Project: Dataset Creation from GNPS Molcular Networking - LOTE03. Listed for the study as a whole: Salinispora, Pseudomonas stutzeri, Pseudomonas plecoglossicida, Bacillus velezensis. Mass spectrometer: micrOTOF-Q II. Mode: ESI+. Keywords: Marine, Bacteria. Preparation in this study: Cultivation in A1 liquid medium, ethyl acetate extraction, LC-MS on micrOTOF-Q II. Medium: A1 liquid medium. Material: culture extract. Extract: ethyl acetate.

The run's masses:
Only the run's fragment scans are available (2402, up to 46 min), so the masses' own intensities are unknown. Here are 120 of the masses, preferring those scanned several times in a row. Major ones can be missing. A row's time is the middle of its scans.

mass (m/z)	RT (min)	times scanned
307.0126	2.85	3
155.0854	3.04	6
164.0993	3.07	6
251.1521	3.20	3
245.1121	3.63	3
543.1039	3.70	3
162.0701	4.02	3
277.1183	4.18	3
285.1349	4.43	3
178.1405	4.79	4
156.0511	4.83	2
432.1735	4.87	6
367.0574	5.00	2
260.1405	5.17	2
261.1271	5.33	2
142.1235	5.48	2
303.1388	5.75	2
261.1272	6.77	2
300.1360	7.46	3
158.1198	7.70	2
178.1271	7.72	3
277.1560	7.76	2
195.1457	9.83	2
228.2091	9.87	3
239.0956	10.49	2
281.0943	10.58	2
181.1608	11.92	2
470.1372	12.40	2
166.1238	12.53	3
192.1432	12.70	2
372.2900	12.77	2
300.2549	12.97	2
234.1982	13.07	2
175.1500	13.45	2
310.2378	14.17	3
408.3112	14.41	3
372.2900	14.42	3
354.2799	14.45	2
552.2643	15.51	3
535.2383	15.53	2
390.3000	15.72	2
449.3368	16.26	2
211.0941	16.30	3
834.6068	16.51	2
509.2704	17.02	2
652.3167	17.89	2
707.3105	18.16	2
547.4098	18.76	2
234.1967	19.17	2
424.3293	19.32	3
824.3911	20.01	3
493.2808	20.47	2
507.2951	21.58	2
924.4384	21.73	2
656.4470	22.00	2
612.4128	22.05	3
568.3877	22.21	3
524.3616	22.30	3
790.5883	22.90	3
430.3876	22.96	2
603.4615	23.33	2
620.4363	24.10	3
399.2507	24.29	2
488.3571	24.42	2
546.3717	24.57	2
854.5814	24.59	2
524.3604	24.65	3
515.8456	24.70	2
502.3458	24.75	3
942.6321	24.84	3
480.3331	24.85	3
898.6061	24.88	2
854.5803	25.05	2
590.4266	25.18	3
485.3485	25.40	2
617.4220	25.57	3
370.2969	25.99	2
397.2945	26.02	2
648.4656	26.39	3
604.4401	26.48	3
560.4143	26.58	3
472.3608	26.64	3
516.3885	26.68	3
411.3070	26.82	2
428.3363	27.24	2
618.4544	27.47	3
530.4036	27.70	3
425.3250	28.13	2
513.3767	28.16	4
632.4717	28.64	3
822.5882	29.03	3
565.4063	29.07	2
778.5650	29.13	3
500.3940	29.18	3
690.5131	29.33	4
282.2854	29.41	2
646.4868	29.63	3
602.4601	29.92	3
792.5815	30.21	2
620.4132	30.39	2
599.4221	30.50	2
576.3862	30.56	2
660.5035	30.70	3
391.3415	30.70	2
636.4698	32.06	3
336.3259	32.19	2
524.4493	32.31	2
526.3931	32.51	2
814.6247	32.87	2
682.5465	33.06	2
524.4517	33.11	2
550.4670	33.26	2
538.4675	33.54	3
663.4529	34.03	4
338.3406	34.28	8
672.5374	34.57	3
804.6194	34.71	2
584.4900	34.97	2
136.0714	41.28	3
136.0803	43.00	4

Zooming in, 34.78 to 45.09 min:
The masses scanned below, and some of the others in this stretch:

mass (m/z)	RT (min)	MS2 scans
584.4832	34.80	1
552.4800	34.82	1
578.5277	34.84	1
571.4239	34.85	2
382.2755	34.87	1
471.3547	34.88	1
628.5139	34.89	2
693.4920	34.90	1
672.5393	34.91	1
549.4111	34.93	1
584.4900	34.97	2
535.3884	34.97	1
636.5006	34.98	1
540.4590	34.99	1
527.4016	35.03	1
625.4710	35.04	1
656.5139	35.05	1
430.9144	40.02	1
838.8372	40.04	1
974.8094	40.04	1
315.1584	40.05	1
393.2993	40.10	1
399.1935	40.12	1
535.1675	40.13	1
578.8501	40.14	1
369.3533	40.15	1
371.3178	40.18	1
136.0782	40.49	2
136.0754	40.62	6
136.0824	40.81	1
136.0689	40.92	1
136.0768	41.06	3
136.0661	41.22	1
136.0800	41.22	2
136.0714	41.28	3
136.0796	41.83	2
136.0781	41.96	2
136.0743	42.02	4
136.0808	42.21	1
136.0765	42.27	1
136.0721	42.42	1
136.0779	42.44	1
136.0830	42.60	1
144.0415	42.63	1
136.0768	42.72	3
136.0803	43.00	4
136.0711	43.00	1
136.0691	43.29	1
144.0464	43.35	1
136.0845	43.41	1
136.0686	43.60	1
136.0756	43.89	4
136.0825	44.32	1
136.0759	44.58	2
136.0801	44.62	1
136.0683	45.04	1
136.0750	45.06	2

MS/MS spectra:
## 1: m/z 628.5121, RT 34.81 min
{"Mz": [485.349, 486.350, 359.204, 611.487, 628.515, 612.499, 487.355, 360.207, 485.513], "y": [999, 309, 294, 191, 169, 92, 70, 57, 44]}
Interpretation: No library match. Tentative formulas, best first: C36H70NO7+ 0.16. Losses from the precursor: NH3 to 611.487.

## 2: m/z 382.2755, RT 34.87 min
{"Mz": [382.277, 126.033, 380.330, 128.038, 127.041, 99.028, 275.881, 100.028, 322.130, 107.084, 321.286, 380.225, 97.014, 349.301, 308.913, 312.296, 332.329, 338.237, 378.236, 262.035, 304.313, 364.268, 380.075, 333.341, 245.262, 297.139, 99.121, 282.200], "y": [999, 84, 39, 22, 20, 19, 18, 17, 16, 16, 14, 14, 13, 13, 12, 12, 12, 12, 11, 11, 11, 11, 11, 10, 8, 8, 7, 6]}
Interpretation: Best ion formula, uncertain: C22H40NO2S+. A better scan would help confirm this.

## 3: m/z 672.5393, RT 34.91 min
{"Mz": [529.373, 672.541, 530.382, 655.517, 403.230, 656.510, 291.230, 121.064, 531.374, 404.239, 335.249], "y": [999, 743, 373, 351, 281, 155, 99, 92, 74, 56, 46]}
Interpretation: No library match. Tentative formulas, best first: C45H70NO3+ 0.59. If right, neutral C45H66O3, [M+NH4]+. Under C45H70NO3+: fragments: 656.510 C44H66NO3+, 655.517 C45H67O3+, 529.373 C36H49O3+, 403.230 C27H31O3+, 291.230 C19H31O2+, 121.064 C8H9O+. Losses from the precursor: NH3 to 655.517.

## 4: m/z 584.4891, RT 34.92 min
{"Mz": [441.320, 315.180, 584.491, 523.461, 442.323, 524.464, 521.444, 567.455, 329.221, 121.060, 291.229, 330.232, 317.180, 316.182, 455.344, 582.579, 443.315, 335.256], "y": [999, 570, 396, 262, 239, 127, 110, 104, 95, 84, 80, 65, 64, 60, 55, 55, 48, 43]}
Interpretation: Best ion formula, uncertain: C34H66NO6+. Estimated probability 0.68.
Fragment ions:
584.491 C34H66NO6+ (precursor)
441.320 C25H45O6+
315.180 C16H27O6+

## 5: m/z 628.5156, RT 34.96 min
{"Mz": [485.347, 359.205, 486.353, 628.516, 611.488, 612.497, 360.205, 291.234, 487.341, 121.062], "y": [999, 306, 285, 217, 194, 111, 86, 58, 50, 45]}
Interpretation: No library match. Tentative formulas, best first: C36H70NO7+ 0.62. If right, neutral C36H66O7, [M+NH4]+. Under C36H70NO7+: fragments: 611.488 C36H67O7+, 485.347 C27H49O7+, 360.205 C17H30NO7+, 359.205 C18H31O7+, 291.234 C19H31O2+. Losses from the precursor: NH3 to 611.488.

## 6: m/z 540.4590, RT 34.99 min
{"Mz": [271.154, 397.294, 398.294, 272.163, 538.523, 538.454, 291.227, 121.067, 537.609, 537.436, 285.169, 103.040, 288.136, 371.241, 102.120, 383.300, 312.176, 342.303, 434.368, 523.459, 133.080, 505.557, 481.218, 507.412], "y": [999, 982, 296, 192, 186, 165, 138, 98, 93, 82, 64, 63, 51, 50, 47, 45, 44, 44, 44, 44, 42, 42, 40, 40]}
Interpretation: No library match. Tentative formulas, best first: C32H62NO5+ 0.11.

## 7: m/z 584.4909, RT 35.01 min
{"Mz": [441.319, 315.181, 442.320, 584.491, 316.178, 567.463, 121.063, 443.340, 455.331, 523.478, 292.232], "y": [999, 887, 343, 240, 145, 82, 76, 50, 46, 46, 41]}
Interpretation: Best ion formula, uncertain: C34H66NO6+. Estimated probability 0.68.
Fragment ions:
584.491 C34H66NO6+ (precursor)
567.463 C34H63O6+ (loss of NH3)
523.478 C33H63O4+ (loss of CH3NO2)
443.340 C25H47O6+
441.319 C25H45O6+
316.178 C15H26NO6+
315.181 C16H27O6+
121.063 C8H9O+

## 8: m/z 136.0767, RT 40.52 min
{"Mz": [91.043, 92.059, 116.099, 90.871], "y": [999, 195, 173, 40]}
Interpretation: Best ion formula, uncertain: C8H10NO+. Estimated probability 0.71.

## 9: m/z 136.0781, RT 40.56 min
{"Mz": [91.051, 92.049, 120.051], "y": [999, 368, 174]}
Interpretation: The ion is C8H10NO+. Much of the strong signal is not assigned to this ion.

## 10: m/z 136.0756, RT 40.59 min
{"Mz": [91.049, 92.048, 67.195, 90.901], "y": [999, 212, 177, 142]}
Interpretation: The ion is C8H10NO+. A better scan would help confirm this. Much of the strong signal is not assigned to this ion.

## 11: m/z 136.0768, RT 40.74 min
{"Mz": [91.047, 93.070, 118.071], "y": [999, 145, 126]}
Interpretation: The ion is C8H10NO+. A better scan would help confirm this. Much of the strong signal is not assigned to this ion.

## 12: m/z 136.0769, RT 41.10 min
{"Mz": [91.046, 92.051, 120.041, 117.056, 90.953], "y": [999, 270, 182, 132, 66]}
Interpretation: Best ion formula, uncertain: C8H10NO+. A better scan would help confirm this. Much of the strong signal is not assigned to this ion.

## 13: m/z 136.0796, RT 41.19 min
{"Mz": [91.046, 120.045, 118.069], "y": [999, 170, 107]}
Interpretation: Best ion formula, uncertain: C5H14NOS+. Estimated probability 0.52.
Fragment ions:
118.069 C5H12NS+ (loss of H2O)

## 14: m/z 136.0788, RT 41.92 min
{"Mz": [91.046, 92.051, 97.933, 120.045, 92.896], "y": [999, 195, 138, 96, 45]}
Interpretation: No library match. Tentative formulas, best first: C5H14NOS+ 0.18.

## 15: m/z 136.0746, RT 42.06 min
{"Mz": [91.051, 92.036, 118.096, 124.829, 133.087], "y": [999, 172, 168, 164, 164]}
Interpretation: Best ion formula, uncertain: C8H10NO+. A better scan would help confirm this. Much of the strong signal is not assigned to this ion.

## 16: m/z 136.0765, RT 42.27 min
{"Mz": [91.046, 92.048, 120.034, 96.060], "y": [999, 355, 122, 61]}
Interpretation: The ion is C8H10NO+. A better scan would help confirm this. Much of the strong signal is not assigned to this ion.

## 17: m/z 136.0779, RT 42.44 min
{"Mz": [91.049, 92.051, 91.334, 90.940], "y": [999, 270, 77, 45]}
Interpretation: The ion is C8H10NO+. A better scan would help confirm this. Much of the strong signal is not assigned to this ion.

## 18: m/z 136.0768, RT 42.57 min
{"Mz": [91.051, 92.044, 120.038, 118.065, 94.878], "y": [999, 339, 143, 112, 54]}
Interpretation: Best ion formula, uncertain: C8H10NO+. Much of the strong signal is not assigned to this ion.

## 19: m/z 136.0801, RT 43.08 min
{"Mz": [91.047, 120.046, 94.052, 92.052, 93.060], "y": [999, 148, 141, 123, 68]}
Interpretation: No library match. Tentative formulas, best first: C5H14NOS+ 0.18.

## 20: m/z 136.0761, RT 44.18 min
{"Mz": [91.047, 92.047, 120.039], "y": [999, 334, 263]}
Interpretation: The ion is C8H10NO+. Much of the strong signal is not assigned to this ion.

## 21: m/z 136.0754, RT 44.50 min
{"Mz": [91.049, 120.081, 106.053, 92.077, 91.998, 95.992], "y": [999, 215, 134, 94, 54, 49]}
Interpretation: The ion is C8H10NO+. A better scan would help confirm this. Much of the strong signal is not assigned to this ion.

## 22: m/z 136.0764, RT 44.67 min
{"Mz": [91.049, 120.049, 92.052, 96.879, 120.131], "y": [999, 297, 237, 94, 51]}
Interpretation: Best ion formula, uncertain: C8H10NO+. A better scan would help confirm this. Much of the strong signal is not assigned to this ion.

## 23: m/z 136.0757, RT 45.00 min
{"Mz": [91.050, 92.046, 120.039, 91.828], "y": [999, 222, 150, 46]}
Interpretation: The ion is C8H10NO+. Much of the strong signal is not assigned to this ion.

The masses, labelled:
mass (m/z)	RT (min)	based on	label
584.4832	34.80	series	likely a PEG-type polymer or detergent, in a series 44.026 Da apart in neutral mass
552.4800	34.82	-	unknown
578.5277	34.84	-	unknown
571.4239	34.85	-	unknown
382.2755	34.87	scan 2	tentatively C22H40NO2S+
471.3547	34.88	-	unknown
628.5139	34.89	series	likely a PEG-type polymer or detergent, in a series 44.026 Da apart in neutral mass
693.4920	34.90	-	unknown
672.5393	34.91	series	likely a PEG-type polymer or detergent, in a series 44.026 Da apart in neutral mass
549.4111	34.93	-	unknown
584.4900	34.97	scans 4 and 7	tentatively C34H66NO6+, in a PEG-type series, so probably a contaminant
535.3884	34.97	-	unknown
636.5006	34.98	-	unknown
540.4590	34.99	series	likely a PEG-type polymer or detergent, in a series 44.026 Da apart in neutral mass
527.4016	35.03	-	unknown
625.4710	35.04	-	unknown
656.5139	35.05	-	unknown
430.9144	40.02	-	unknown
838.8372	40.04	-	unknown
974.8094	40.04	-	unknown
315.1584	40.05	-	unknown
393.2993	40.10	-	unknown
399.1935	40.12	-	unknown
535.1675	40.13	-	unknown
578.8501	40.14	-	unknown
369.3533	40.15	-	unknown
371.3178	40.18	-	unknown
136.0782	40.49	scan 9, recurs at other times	probably C8H10NO+ (the spectrum may be mixed) (perhaps background, or a peak's tail)
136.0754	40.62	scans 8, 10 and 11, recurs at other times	tentatively C8H10NO+ (perhaps background, or a peak's tail)
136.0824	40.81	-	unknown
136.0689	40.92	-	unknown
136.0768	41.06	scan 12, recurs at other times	tentatively C8H10NO+ (the spectrum may be mixed) (perhaps background, or a peak's tail)
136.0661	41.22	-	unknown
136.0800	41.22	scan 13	tentatively C5H14NOS+
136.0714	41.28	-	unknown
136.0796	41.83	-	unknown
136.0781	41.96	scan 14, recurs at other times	unknown (perhaps background, or a peak's tail)
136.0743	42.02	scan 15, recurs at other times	tentatively C8H10NO+ (the spectrum may be mixed) (perhaps background, or a peak's tail)
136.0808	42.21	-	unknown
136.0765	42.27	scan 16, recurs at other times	probably C8H10NO+ (the spectrum may be mixed) (perhaps background, or a peak's tail)
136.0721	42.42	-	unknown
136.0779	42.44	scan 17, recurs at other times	probably C8H10NO+ (the spectrum may be mixed) (perhaps background, or a peak's tail)
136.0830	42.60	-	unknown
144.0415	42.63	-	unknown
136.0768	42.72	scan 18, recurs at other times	tentatively C8H10NO+ (the spectrum may be mixed) (perhaps background, or a peak's tail)
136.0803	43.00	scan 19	unknown
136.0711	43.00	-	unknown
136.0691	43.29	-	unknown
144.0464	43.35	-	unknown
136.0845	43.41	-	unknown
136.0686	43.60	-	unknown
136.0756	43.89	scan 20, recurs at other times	probably C8H10NO+ (the spectrum may be mixed) (perhaps background, or a peak's tail)
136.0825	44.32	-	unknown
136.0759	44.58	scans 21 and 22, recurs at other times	probably C8H10NO+ (the spectrum may be mixed) (perhaps background, or a peak's tail)
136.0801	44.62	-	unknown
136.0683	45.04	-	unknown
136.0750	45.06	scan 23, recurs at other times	probably C8H10NO+ (the spectrum may be mixed) (perhaps background, or a peak's tail)